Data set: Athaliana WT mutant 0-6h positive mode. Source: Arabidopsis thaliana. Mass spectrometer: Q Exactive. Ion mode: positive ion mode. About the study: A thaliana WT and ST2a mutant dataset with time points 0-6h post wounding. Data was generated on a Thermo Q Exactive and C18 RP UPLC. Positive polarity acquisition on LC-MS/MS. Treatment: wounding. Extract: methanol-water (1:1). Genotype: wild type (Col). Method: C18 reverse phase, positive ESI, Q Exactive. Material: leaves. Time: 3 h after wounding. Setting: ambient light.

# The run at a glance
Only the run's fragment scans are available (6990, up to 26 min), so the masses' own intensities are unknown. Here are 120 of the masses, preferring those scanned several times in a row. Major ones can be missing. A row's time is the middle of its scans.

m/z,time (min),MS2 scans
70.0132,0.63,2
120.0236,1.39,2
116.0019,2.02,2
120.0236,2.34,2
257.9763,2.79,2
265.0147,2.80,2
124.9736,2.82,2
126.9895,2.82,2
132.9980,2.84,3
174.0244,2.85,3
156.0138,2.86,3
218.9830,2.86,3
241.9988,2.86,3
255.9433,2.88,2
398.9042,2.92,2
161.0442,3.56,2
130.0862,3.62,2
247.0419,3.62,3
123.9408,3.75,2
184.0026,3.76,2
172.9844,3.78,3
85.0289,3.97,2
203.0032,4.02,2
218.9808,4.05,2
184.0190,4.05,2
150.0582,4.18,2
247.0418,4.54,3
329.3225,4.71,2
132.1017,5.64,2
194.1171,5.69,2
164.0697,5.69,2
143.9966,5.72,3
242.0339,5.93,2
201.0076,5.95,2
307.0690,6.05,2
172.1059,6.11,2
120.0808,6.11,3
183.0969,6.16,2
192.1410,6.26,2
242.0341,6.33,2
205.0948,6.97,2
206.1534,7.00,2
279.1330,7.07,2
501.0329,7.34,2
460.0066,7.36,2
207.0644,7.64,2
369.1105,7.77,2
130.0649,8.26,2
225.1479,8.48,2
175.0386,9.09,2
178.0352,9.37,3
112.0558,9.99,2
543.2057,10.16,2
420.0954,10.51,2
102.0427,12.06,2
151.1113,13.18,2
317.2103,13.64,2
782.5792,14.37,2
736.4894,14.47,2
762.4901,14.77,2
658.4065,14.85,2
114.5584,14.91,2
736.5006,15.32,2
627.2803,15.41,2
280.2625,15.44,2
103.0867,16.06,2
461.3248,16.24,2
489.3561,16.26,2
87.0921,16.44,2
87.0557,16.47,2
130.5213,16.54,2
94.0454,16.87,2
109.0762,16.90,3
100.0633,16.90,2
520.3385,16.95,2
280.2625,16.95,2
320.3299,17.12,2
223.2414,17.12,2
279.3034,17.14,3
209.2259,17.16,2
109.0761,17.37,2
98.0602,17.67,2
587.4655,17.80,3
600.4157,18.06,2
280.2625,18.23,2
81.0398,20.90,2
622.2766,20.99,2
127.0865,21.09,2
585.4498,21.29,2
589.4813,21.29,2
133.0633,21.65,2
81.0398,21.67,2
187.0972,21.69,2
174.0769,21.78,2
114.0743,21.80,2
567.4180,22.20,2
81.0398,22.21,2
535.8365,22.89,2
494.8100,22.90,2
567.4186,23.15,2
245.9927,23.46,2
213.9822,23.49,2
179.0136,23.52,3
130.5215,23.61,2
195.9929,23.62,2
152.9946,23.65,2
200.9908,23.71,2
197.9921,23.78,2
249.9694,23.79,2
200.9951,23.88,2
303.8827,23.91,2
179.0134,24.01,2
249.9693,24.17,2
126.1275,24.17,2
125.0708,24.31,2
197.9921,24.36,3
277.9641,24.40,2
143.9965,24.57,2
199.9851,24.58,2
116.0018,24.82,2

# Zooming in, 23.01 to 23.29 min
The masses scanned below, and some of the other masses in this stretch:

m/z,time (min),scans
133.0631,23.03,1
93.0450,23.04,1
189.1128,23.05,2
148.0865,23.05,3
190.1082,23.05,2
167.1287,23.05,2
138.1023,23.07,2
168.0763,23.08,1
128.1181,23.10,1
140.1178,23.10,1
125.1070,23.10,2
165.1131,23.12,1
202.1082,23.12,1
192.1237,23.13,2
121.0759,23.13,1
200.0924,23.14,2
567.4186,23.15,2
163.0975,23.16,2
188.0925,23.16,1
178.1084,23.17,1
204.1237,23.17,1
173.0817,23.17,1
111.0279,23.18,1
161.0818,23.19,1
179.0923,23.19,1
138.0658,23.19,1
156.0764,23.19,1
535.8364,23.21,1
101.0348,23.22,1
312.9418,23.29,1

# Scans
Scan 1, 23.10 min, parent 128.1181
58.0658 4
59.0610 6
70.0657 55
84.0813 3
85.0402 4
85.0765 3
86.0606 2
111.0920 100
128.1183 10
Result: The ion is C6H14N3+.
Possible structures for C6H13N3 [M+H]+ (probability):
(2-methyl-1,4,5,6-tetrahydropyrimidin-6-yl)methanamine, CC1=NCCC(CN)N1: 13%
3-(3-aminopropylamino)propanenitrile, N#CCCNCCCN: 6%
other: 81%
Peak formulas, by exact mass:
58.0658 = C3H8N+ (C3H6N2 lost)
59.0610 = C2H7N2+ (C4H7N lost)
70.0657 = C4H8N+ (C2H6N2 lost)
111.0920 = C6H11N2+ (NH3 lost)
128.1183 = precursor

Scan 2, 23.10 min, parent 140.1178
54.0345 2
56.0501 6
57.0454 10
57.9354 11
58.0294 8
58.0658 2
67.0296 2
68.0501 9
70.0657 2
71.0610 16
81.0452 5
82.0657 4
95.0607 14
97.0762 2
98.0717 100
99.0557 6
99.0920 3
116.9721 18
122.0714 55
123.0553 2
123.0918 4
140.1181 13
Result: The ion is C7H14N3+.
Peak formulas, by exact mass:
56.0501 = C3H6N+ (C4H8N2 lost)
57.0454 = C2H5N2+ (C5H9N lost)
68.0501 = C4H6N+ (C3H8N2 lost)
71.0610 = C3H7N2+ (C4H7N lost)
81.0452 = C4H5N2+ (C3H9N lost)
95.0607 = C5H7N2+ (C2H7N lost)
98.0717 = C4H8N3+ (C3H6 lost)
140.1181 = precursor

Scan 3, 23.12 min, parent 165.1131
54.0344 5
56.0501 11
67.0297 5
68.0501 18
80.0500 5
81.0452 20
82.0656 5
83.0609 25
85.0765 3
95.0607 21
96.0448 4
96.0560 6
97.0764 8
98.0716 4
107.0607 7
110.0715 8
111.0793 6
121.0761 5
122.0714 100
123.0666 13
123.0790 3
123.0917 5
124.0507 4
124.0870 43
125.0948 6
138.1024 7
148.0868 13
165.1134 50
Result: The ion is C8H13N4+.
Peak formulas, by exact mass:
54.0344 = C3H4N+
56.0501 = C3H6N+
67.0297 = C3H3N2+ (C5H10N2 lost)
68.0501 = C4H6N+ (C4H7N3 lost)
80.0500 = C5H6N+ (C3H7N3 lost)
81.0452 = C4H5N2+ (C4H8N2 lost)
82.0656 = C5H8N+ (C3H5N3 lost)
83.0609 = C4H7N2+ (C4H6N2 lost)
95.0607 = C5H7N2+ (C3H6N2 lost)
96.0560 = C4H6N3+ (C4H7N lost)
97.0764 = C5H9N2+ (C3H4N2 lost)
107.0607 = C6H7N2+ (C2H6N2 lost)
110.0715 = C5H8N3+ (C3H5N lost)
121.0761 = C7H9N2+ (CH4N2 lost)
122.0714 = C6H8N3+ (C2H5N lost)
123.0666 = C5H7N4+ (C3H6 lost)
123.0917 = C7H11N2+ (CH2N2 lost)
124.0870 = C6H10N3+ (C2H3N lost)
138.1024 = C7H12N3+ (HCN lost)
148.0868 = C8H10N3+ (NH3 lost)
165.1134 = precursor

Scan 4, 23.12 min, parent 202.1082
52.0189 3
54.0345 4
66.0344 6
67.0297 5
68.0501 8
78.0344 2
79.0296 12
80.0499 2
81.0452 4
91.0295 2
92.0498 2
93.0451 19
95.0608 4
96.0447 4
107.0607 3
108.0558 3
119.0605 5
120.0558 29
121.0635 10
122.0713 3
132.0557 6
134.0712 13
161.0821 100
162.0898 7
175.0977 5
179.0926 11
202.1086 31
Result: The ion is C10H12N5+.
Peak formulas, by exact mass:
66.0344 = C4H4N+
67.0297 = C3H3N2+
68.0501 = C4H6N+
79.0296 = C4H3N2+
93.0451 = C5H5N2+
95.0608 = C5H7N2+
119.0605 = C7H7N2+ (C3H5N3 lost)
120.0558 = C6H6N3+ (C4H6N2 lost)
121.0635 = C6H7N3+•
132.0557 = C7H6N3+ (C3H6N2 lost)
134.0712 = C7H8N3+ (C3H4N2 lost)
161.0821 = C8H9N4+ (C2H3N lost)
175.0977 = C9H11N4+ (HCN lost)
202.1086 = precursor

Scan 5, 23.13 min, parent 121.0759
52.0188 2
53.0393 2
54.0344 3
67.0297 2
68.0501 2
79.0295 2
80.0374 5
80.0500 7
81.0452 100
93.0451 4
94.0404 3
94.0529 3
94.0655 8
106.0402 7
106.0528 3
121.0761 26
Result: The ion is C7H9N2+.
Peak formulas, by exact mass:
80.0500 = C5H6N+ (C2H3N lost)
81.0452 = C4H5N2+ (C3H4 lost)
93.0451 = C5H5N2+ (C2H4 lost)
94.0655 = C6H8N+ (HCN lost)
121.0761 = precursor

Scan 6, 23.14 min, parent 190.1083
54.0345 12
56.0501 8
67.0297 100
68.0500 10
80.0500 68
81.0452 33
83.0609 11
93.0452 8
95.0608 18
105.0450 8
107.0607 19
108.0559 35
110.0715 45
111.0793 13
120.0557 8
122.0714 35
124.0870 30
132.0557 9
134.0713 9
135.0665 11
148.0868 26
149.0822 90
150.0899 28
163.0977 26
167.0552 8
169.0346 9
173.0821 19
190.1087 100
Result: The ion is C9H12N5+.
Peak formulas, by exact mass:
54.0345 = C3H4N+
56.0501 = C3H6N+
67.0297 = C3H3N2+
68.0500 = C4H6N+
80.0500 = C5H6N+
81.0452 = C4H5N2+
83.0609 = C4H7N2+
93.0452 = C5H5N2+ (C4H7N3 lost)
95.0608 = C5H7N2+ (C4H5N3 lost)
105.0450 = C6H5N2+ (C3H7N3 lost)
107.0607 = C6H7N2+ (C3H5N3 lost)
108.0559 = C5H6N3+ (C4H6N2 lost)
110.0715 = C5H8N3+ (C4H4N2 lost)
120.0557 = C6H6N3+ (C3H6N2 lost)
122.0714 = C6H8N3+ (C3H4N2 lost)
124.0870 = C6H10N3+ (C3H2N2 lost)
132.0557 = C7H6N3+ (C2H6N2 lost)
134.0713 = C7H8N3+ (C2H4N2 lost)
135.0665 = C6H7N4+ (C3H5N lost)
148.0868 = C8H10N3+ (CH2N2 lost)
149.0822 = C7H9N4+ (C2H3N lost)
150.0899 = C7H10N4+•
163.0977 = C8H11N4+ (HCN lost)
173.0821 = C9H9N4+ (NH3 lost)
190.1087 = precursor

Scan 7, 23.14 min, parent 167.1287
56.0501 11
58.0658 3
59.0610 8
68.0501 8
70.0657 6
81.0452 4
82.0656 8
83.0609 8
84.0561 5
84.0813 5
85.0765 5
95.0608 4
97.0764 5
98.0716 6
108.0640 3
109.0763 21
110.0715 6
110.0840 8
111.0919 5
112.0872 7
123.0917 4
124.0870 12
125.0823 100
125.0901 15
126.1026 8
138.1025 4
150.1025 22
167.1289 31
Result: The ion is C8H15N4+.
Peak formulas, by exact mass:
56.0501 = C3H6N+
59.0610 = C2H7N2+
68.0501 = C4H6N+ (C4H9N3 lost)
70.0657 = C4H8N+ (C4H7N3 lost)
82.0656 = C5H8N+ (C3H7N3 lost)
83.0609 = C4H7N2+ (C4H8N2 lost)
84.0561 = C3H6N3+ (C5H9N lost)
84.0813 = C5H10N+ (C3H5N3 lost)
85.0765 = C4H9N2+ (C4H6N2 lost)
97.0764 = C5H9N2+ (C3H6N2 lost)
98.0716 = C4H8N3+ (C4H7N lost)
109.0763 = C6H9N2+ (C2H6N2 lost)
110.0715 = C5H8N3+ (C3H7N lost)
111.0919 = C6H11N2+ (C2H4N2 lost)
112.0872 = C5H10N3+ (C3H5N lost)
124.0870 = C6H10N3+ (C2H5N lost)
125.0823 = C5H9N4+ (C3H6 lost)
126.1026 = C6H12N3+ (C2H3N lost)
150.1025 = C8H12N3+ (NH3 lost)
167.1289 = precursor

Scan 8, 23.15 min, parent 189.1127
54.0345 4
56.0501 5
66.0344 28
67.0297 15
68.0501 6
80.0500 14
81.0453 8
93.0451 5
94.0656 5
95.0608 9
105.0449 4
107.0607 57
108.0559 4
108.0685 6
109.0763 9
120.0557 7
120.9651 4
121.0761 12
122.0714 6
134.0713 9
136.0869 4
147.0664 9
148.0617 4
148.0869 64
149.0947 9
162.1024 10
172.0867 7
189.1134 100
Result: The ion is C10H13N4+.
Peak formulas, by exact mass:
54.0345 = C3H4N+
56.0501 = C3H6N+
66.0344 = C4H4N+
67.0297 = C3H3N2+
68.0501 = C4H6N+
80.0500 = C5H6N+
81.0453 = C4H5N2+
93.0451 = C5H5N2+ (C5H8N2 lost)
94.0656 = C6H8N+ (C4H5N3 lost)
95.0608 = C5H7N2+ (C5H6N2 lost)
105.0449 = C6H5N2+ (C4H8N2 lost)
107.0607 = C6H7N2+ (C4H6N2 lost)
108.0559 = C5H6N3+ (C5H7N lost)
109.0763 = C6H9N2+ (C4H4N2 lost)
120.0557 = C6H6N3+ (C4H7N lost)
121.0761 = C7H9N2+ (C3H4N2 lost)
122.0714 = C6H8N3+ (C4H5N lost)
134.0713 = C7H8N3+ (C3H5N lost)
136.0869 = C7H10N3+ (C3H3N lost)
147.0664 = C7H7N4+ (C3H6 lost)
148.0869 = C8H10N3+ (C2H3N lost)
149.0947 = C8H11N3+•
162.1024 = C9H12N3+ (HCN lost)
172.0867 = C10H10N3+ (NH3 lost)
189.1134 = precursor

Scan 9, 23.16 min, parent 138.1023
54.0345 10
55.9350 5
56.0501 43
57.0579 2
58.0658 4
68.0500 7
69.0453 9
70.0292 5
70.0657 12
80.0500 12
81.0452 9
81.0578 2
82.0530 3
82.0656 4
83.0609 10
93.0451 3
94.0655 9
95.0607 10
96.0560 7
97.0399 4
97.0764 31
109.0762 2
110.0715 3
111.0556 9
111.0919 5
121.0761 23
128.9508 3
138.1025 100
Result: The ion is C7H12N3+.
Peak formulas, by exact mass:
54.0345 = C3H4N+ (C4H8N2 lost)
56.0501 = C3H6N+ (C4H6N2 lost)
58.0658 = C3H8N+ (C4H4N2 lost)
68.0500 = C4H6N+ (C3H6N2 lost)
69.0453 = C3H5N2+ (C4H7N lost)
70.0657 = C4H8N+ (C3H4N2 lost)
80.0500 = C5H6N+ (C2H6N2 lost)
81.0452 = C4H5N2+ (C3H7N lost)
82.0656 = C5H8N+ (C2H4N2 lost)
83.0609 = C4H7N2+ (C3H5N lost)
93.0451 = C5H5N2+ (C2H7N lost)
94.0655 = C6H8N+ (CH4N2 lost)
95.0607 = C5H7N2+ (C2H5N lost)
96.0560 = C4H6N3+ (C3H6 lost)
97.0764 = C5H9N2+ (C2H3N lost)
109.0762 = C6H9N2+ (CH3N lost)
110.0715 = C5H8N3+ (C2H4 lost)
111.0919 = C6H11N2+ (HCN lost)
121.0761 = C7H9N2+ (NH3 lost)
138.1025 = precursor

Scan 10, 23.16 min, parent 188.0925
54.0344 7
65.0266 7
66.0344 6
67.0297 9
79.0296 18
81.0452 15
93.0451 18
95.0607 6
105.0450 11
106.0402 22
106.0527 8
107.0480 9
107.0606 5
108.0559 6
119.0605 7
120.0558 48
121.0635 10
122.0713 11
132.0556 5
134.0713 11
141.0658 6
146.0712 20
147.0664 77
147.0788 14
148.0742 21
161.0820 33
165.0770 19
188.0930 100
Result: The ion is C9H10N5+.
Peak formulas, by exact mass:
54.0344 = C3H4N+
66.0344 = C4H4N+
67.0297 = C3H3N2+
79.0296 = C4H3N2+
81.0452 = C4H5N2+
93.0451 = C5H5N2+ (C4H5N3 lost)
95.0607 = C5H7N2+ (C4H3N3 lost)
105.0450 = C6H5N2+ (C3H5N3 lost)
106.0402 = C5H4N3+ (C4H6N2 lost)
107.0480 = C5H5N3+•
107.0606 = C6H7N2+ (C3H3N3 lost)
108.0559 = C5H6N3+ (C4H4N2 lost)
119.0605 = C7H7N2+ (C2H3N3 lost)
120.0558 = C6H6N3+ (C3H4N2 lost)
121.0635 = C6H7N3+•
122.0713 = C6H8N3+ (C3H2N2 lost)
132.0556 = C7H6N3+ (C2H4N2 lost)
134.0713 = C7H8N3+ (C2H2N2 lost)
146.0712 = C8H8N3+ (CH2N2 lost)
147.0664 = C7H7N4+ (C2H3N lost)
147.0788 = C8H9N3+•
148.0742 = C7H8N4+•
161.0820 = C8H9N4+ (HCN lost)
188.0930 = precursor

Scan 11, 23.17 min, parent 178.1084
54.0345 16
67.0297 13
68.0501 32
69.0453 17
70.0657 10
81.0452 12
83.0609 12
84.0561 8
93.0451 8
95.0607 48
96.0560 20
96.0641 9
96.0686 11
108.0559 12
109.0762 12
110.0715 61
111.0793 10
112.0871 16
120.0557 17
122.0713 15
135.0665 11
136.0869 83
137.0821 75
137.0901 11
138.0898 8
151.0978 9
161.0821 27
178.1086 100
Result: The ion is C8H12N5+.
Peak formulas, by exact mass:
54.0345 = C3H4N+
67.0297 = C3H3N2+
68.0501 = C4H6N+
69.0453 = C3H5N2+
70.0657 = C4H8N+
81.0452 = C4H5N2+ (C4H7N3 lost)
83.0609 = C4H7N2+ (C4H5N3 lost)
84.0561 = C3H6N3+ (C5H6N2 lost)
93.0451 = C5H5N2+ (C3H7N3 lost)
95.0607 = C5H7N2+ (C3H5N3 lost)
96.0560 = C4H6N3+ (C4H6N2 lost)
108.0559 = C5H6N3+ (C3H6N2 lost)
109.0762 = C6H9N2+ (C2H3N3 lost)
110.0715 = C5H8N3+ (C3H4N2 lost)
112.0871 = C5H10N3+ (C3H2N2 lost)
120.0557 = C6H6N3+ (C2H6N2 lost)
122.0713 = C6H8N3+ (C2H4N2 lost)
135.0665 = C6H7N4+ (C2H5N lost)
136.0869 = C7H10N3+ (CH2N2 lost)
137.0821 = C6H9N4+ (C2H3N lost)
151.0978 = C7H11N4+ (HCN lost)
161.0821 = C8H9N4+ (NH3 lost)
178.1086 = precursor

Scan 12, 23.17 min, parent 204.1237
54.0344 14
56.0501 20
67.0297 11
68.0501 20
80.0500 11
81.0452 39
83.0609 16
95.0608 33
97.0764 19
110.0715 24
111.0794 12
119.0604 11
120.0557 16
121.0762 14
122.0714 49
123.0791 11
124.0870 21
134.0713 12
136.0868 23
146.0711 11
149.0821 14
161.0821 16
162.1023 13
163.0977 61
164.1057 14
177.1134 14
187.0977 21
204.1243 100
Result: The ion is C10H14N5+.
Peak formulas, by exact mass:
54.0344 = C3H4N+
56.0501 = C3H6N+
67.0297 = C3H3N2+
68.0501 = C4H6N+
80.0500 = C5H6N+
81.0452 = C4H5N2+
83.0609 = C4H7N2+
95.0608 = C5H7N2+
97.0764 = C5H9N2+
110.0715 = C5H8N3+ (C5H6N2 lost)
119.0604 = C7H7N2+ (C3H7N3 lost)
120.0557 = C6H6N3+ (C4H8N2 lost)
121.0762 = C7H9N2+ (C3H5N3 lost)
122.0714 = C6H8N3+ (C4H6N2 lost)
123.0791 = C6H9N3+•
124.0870 = C6H10N3+ (C4H4N2 lost)
134.0713 = C7H8N3+ (C3H6N2 lost)
136.0868 = C7H10N3+ (C3H4N2 lost)
146.0711 = C8H8N3+ (C2H6N2 lost)
149.0821 = C7H9N4+ (C3H5N lost)
161.0821 = C8H9N4+ (C2H5N lost)
162.1023 = C9H12N3+ (CH2N2 lost)
163.0977 = C8H11N4+ (C2H3N lost)
164.1057 = C8H12N4+•
187.0977 = C10H11N4+ (NH3 lost)
204.1243 = precursor

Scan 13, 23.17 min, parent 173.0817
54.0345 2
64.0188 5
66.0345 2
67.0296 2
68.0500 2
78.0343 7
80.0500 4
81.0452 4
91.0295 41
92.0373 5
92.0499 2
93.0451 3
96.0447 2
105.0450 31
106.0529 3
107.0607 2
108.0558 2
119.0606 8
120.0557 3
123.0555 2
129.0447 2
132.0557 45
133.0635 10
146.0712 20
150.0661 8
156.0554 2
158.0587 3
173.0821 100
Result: The ion is C9H9N4+.
Peak formulas, by exact mass:
54.0345 = C3H4N+
64.0188 = C4H2N+
66.0345 = C4H4N+
67.0296 = C3H3N2+
78.0343 = C5H4N+ (C4H5N3 lost)
80.0500 = C5H6N+ (C4H3N3 lost)
81.0452 = C4H5N2+ (C5H4N2 lost)
91.0295 = C5H3N2+ (C4H6N2 lost)
92.0373 = C5H4N2+•
92.0499 = C6H6N+ (C3H3N3 lost)
93.0451 = C5H5N2+ (C4H4N2 lost)
105.0450 = C6H5N2+ (C3H4N2 lost)
107.0607 = C6H7N2+ (C3H2N2 lost)
119.0606 = C7H7N2+ (C2H2N2 lost)
120.0557 = C6H6N3+ (C3H3N lost)
129.0447 = C8H5N2+ (CH4N2 lost)
132.0557 = C7H6N3+ (C2H3N lost)
133.0635 = C7H7N3+•
146.0712 = C8H8N3+ (HCN lost)
156.0554 = C9H6N3+ (NH3 lost)
173.0821 = precursor

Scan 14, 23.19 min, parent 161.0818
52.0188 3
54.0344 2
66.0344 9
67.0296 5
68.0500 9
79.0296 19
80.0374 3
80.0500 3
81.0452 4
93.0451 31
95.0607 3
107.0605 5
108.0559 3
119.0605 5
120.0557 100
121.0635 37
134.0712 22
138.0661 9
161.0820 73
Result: The ion is C8H9N4+.
Peak formulas, by exact mass:
66.0344 = C4H4N+ (C4H5N3 lost)
67.0296 = C3H3N2+ (C5H6N2 lost)
68.0500 = C4H6N+ (C4H3N3 lost)
79.0296 = C4H3N2+ (C4H6N2 lost)
81.0452 = C4H5N2+ (C4H4N2 lost)
93.0451 = C5H5N2+ (C3H4N2 lost)
107.0605 = C6H7N2+ (C2H2N2 lost)
119.0605 = C7H7N2+ (CH2N2 lost)
120.0557 = C6H6N3+ (C2H3N lost)
121.0635 = C6H7N3+•
134.0712 = C7H8N3+ (HCN lost)
161.0820 = precursor

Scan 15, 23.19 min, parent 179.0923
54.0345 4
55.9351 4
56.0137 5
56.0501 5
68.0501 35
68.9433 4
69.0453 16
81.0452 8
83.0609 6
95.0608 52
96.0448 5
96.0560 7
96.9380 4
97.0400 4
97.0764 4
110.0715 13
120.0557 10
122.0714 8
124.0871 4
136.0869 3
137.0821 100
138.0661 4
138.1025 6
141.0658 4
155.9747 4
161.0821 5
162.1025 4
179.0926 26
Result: The ion is C8H11N4O+.
Peak formulas, by exact mass:
54.0345 = C3H4N+
56.0137 = C2H2NO+
56.0501 = C3H6N+
68.0501 = C4H6N+
69.0453 = C3H5N2+
81.0452 = C4H5N2+ (C4H6N2O lost)
83.0609 = C4H7N2+ (C4H4N2O lost)
95.0608 = C5H7N2+ (C3H4N2O lost)
96.0448 = C5H6NO+ (C3H5N3 lost)
96.0560 = C4H6N3+ (C4H5NO lost)
97.0400 = C4H5N2O+ (C4H6N2 lost)
97.0764 = C5H9N2+ (C3H2N2O lost)
110.0715 = C5H8N3+ (C3H3NO lost)
120.0557 = C6H6N3+ (C2H5NO lost)
122.0714 = C6H8N3+ (C2H3NO lost)
137.0821 = C6H9N4+ (C2H2O lost)
138.0661 = C6H8N3O+ (C2H3N lost)
161.0821 = C8H9N4+ (H2O lost)
179.0926 = precursor

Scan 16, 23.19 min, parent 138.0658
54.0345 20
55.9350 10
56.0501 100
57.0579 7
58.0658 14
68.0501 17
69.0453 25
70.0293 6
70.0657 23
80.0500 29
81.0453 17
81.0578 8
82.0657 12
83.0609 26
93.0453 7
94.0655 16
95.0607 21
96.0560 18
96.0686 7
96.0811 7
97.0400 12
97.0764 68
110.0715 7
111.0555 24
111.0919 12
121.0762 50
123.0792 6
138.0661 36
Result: The ion is C6H8N3O+.
Peak formulas, by exact mass:
54.0345 = C3H4N+ (C3H4N2O lost)
56.0501 = C3H6N+ (C3H2N2O lost)
68.0501 = C4H6N+ (C2H2N2O lost)
69.0453 = C3H5N2+ (C3H3NO lost)
70.0293 = C3H4NO+ (C3H4N2 lost)
70.0657 = C4H8N+ (C2N2O lost)
80.0500 = C5H6N+ (CH2N2O lost)
81.0453 = C4H5N2+ (C2H3NO lost)
82.0657 = C5H8N+ (CN2O lost)
83.0609 = C4H7N2+ (C2HNO lost)
93.0453 = C5H5N2+ (CH3NO lost)
95.0607 = C5H7N2+ (HNCO lost)
96.0560 = C4H6N3+ (C2H2O lost)
97.0400 = C4H5N2O+ (C2H3N lost)
110.0715 = C5H8N3+ (CO lost)
111.0555 = C5H7N2O+ (HCN lost)
138.0661 = precursor

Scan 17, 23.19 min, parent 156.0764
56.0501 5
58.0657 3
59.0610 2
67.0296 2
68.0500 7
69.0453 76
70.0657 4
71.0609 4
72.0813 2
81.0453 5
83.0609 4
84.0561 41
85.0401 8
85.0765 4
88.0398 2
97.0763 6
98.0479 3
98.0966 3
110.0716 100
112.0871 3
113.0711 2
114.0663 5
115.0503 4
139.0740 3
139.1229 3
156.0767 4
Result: Likely formula C6H9N3O2 ([M+H]+, ion C6H10N3O2+).
Possible structures for C6H9N3O2 [M+H]+ (probability):
histidine, NC(Cc1c[nH]cn1)C(=O)O: 14%
3-(1-Pyrazolyl)-alanine, NC(Cn1cccn1)C(=O)O: 7%
2-(pyrazol-1-ylamino)propanoic acid, CC(Nn1cccn1)C(=O)O: 7%
other: 72%
Peak formulas, by exact mass:
56.0501 = C3H6N+
68.0500 = C4H6N+ (C2H4N2O2 lost)
69.0453 = C3H5N2+ (C3H5NO2 lost)
81.0453 = C4H5N2+ (C2H5NO2 lost)
83.0609 = C4H7N2+ (C2H3NO2 lost)
84.0561 = C3H6N3+ (C3H4O2 lost)
85.0401 = C3H5N2O+ (C3H5NO lost)
97.0763 = C5H9N2+ (CHNO2 lost)
110.0716 = C5H8N3+ (CH2O2 lost)
114.0663 = C4H8N3O+ (C2H2O lost)
115.0503 = C4H7N2O2+ (C2H3N lost)
156.0767 = precursor

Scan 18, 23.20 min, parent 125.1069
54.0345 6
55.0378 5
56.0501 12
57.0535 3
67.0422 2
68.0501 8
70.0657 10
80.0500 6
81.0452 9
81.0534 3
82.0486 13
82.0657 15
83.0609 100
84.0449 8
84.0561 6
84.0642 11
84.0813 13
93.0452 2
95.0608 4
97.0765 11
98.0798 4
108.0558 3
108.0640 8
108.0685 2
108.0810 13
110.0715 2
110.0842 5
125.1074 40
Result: The ion is C7H13N2+.
Peak formulas, by exact mass:
54.0345 = C3H4N+ (C4H9N lost)
56.0501 = C3H6N+ (C4H7N lost)
68.0501 = C4H6N+ (C3H7N lost)
70.0657 = C4H8N+ (C3H5N lost)
80.0500 = C5H6N+ (C2H7N lost)
81.0452 = C4H5N2+ (C3H8 lost)
82.0657 = C5H8N+ (C2H5N lost)
83.0609 = C4H7N2+ (C3H6 lost)
84.0813 = C5H10N+ (C2H3N lost)
97.0765 = C5H9N2+ (C2H4 lost)
108.0810 = C7H10N+ (NH3 lost)
125.1074 = precursor

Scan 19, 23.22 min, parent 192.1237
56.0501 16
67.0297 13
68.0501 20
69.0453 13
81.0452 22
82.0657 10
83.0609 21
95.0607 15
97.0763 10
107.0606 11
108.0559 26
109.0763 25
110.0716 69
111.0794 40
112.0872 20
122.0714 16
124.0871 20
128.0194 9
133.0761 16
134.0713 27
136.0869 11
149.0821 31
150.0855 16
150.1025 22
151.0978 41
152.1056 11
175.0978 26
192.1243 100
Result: The ion is C9H14N5+.
Peak formulas, by exact mass:
56.0501 = C3H6N+
67.0297 = C3H3N2+
68.0501 = C4H6N+
69.0453 = C3H5N2+
81.0452 = C4H5N2+
82.0657 = C5H8N+
83.0609 = C4H7N2+
95.0607 = C5H7N2+ (C4H7N3 lost)
97.0763 = C5H9N2+ (C4H5N3 lost)
107.0606 = C6H7N2+ (C3H7N3 lost)
108.0559 = C5H6N3+ (C4H8N2 lost)
109.0763 = C6H9N2+ (C3H5N3 lost)
110.0716 = C5H8N3+ (C4H6N2 lost)
112.0872 = C5H10N3+ (C4H4N2 lost)
122.0714 = C6H8N3+ (C3H6N2 lost)
124.0871 = C6H10N3+ (C3H4N2 lost)
133.0761 = C8H9N2+ (CH5N3 lost)
134.0713 = C7H8N3+ (C2H6N2 lost)
136.0869 = C7H10N3+ (C2H4N2 lost)
149.0821 = C7H9N4+ (C2H5N lost)
150.1025 = C8H12N3+ (CH2N2 lost)
151.0978 = C7H11N4+ (C2H3N lost)
152.1056 = C7H12N4+•
175.0978 = C9H11N4+ (NH3 lost)
192.1243 = precursor

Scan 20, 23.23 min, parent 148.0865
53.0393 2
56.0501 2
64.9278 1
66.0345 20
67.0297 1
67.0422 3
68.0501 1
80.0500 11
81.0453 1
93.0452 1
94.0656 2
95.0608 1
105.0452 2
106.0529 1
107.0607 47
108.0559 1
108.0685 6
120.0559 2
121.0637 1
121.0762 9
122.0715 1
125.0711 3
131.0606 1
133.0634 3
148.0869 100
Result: The ion is C8H10N3+.
Peak formulas, by exact mass:
56.0501 = C3H6N+ (C5H4N2 lost)
66.0345 = C4H4N+ (C4H6N2 lost)
80.0500 = C5H6N+ (C3H4N2 lost)
107.0607 = C6H7N2+ (C2H3N lost)
108.0685 = C6H8N2+•
121.0762 = C7H9N2+ (HCN lost)
148.0869 = precursor

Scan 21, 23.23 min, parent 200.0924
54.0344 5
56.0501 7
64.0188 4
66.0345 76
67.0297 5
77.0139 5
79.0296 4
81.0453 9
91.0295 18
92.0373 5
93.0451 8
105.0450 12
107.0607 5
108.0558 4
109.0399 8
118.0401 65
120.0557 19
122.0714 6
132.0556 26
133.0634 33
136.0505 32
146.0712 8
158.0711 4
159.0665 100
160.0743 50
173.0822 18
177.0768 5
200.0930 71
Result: The ion is C10H10N5+.
Peak formulas, by exact mass:
54.0344 = C3H4N+
56.0501 = C3H6N+
64.0188 = C4H2N+
66.0345 = C4H4N+
67.0297 = C3H3N2+
77.0139 = C4HN2+
79.0296 = C4H3N2+
81.0453 = C4H5N2+
91.0295 = C5H3N2+
93.0451 = C5H5N2+
105.0450 = C6H5N2+ (C4H5N3 lost)
107.0607 = C6H7N2+ (C4H3N3 lost)
108.0558 = C5H6N3+ (C5H4N2 lost)
118.0401 = C6H4N3+ (C4H6N2 lost)
120.0557 = C6H6N3+ (C4H4N2 lost)
122.0714 = C6H8N3+ (C4H2N2 lost)
132.0556 = C7H6N3+ (C3H4N2 lost)
133.0634 = C7H7N3+•
146.0712 = C8H8N3+ (C2H2N2 lost)
158.0711 = C9H8N3+ (CH2N2 lost)
159.0665 = C8H7N4+ (C2H3N lost)
160.0743 = C8H8N4+•
173.0822 = C9H9N4+ (HCN lost)
200.0930 = precursor

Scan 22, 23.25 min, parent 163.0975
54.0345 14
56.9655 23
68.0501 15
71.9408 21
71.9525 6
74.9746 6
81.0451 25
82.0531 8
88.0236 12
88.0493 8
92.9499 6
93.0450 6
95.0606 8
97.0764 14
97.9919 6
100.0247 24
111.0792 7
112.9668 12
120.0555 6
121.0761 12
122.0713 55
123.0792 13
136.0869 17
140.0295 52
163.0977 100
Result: The ion is C8H11N4+.
Peak formulas, by exact mass:
54.0345 = C3H4N+
68.0501 = C4H6N+ (C4H5N3 lost)
81.0451 = C4H5N2+ (C4H6N2 lost)
93.0450 = C5H5N2+ (C3H6N2 lost)
95.0606 = C5H7N2+ (C3H4N2 lost)
97.0764 = C5H9N2+ (C3H2N2 lost)
120.0555 = C6H6N3+ (C2H5N lost)
121.0761 = C7H9N2+ (CH2N2 lost)
122.0713 = C6H8N3+ (C2H3N lost)
123.0792 = C6H9N3+•
136.0869 = C7H10N3+ (HCN lost)
163.0977 = precursor

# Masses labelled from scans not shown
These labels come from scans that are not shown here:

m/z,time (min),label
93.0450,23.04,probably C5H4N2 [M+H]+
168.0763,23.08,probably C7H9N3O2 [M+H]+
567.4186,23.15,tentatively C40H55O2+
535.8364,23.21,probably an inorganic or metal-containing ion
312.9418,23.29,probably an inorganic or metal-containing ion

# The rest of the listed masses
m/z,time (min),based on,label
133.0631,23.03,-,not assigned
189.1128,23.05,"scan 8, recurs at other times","C10H13N4+ (perhaps background, or a peak's tail)"
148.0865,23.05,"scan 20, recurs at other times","C8H10N3+ (perhaps background, or a peak's tail)"
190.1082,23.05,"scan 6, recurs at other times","C9H12N5+ (perhaps background, or a peak's tail)"
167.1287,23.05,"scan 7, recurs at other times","C8H15N4+ (perhaps background, or a peak's tail)"
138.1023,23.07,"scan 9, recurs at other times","C7H12N3+ (perhaps background, or a peak's tail)"
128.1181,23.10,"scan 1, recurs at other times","C6H14N3+ (perhaps background, or a peak's tail)"
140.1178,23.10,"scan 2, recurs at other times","C7H14N3+ (perhaps background, or a peak's tail)"
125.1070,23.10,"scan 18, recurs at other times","C7H13N2+ (perhaps background, or a peak's tail)"
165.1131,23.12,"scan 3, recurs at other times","C8H13N4+ (perhaps background, or a peak's tail)"
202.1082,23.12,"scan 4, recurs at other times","C10H12N5+ (perhaps background, or a peak's tail)"
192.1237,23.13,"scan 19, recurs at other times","C9H14N5+ (perhaps background, or a peak's tail)"
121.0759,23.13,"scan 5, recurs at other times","C7H9N2+ (perhaps background, or a peak's tail)"
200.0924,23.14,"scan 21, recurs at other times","C10H10N5+ (perhaps background, or a peak's tail)"
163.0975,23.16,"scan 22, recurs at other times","C8H11N4+ (perhaps background, or a peak's tail)"
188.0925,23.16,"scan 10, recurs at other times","C9H10N5+ (perhaps background, or a peak's tail)"
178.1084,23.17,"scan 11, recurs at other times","C8H12N5+ (perhaps background, or a peak's tail)"
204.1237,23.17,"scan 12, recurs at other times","C10H14N5+ (perhaps background, or a peak's tail)"
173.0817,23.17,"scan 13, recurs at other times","C9H9N4+ (perhaps background, or a peak's tail)"
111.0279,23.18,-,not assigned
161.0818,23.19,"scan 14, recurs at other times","C8H9N4+ (perhaps background, or a peak's tail)"
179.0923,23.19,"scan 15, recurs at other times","C8H11N4O+ (perhaps background, or a peak's tail)"
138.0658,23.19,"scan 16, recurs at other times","C6H8N3O+ (perhaps background, or a peak's tail)"
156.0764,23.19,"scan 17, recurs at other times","probably C6H9N3O2 [M+H]+ (perhaps background, or a peak's tail)"
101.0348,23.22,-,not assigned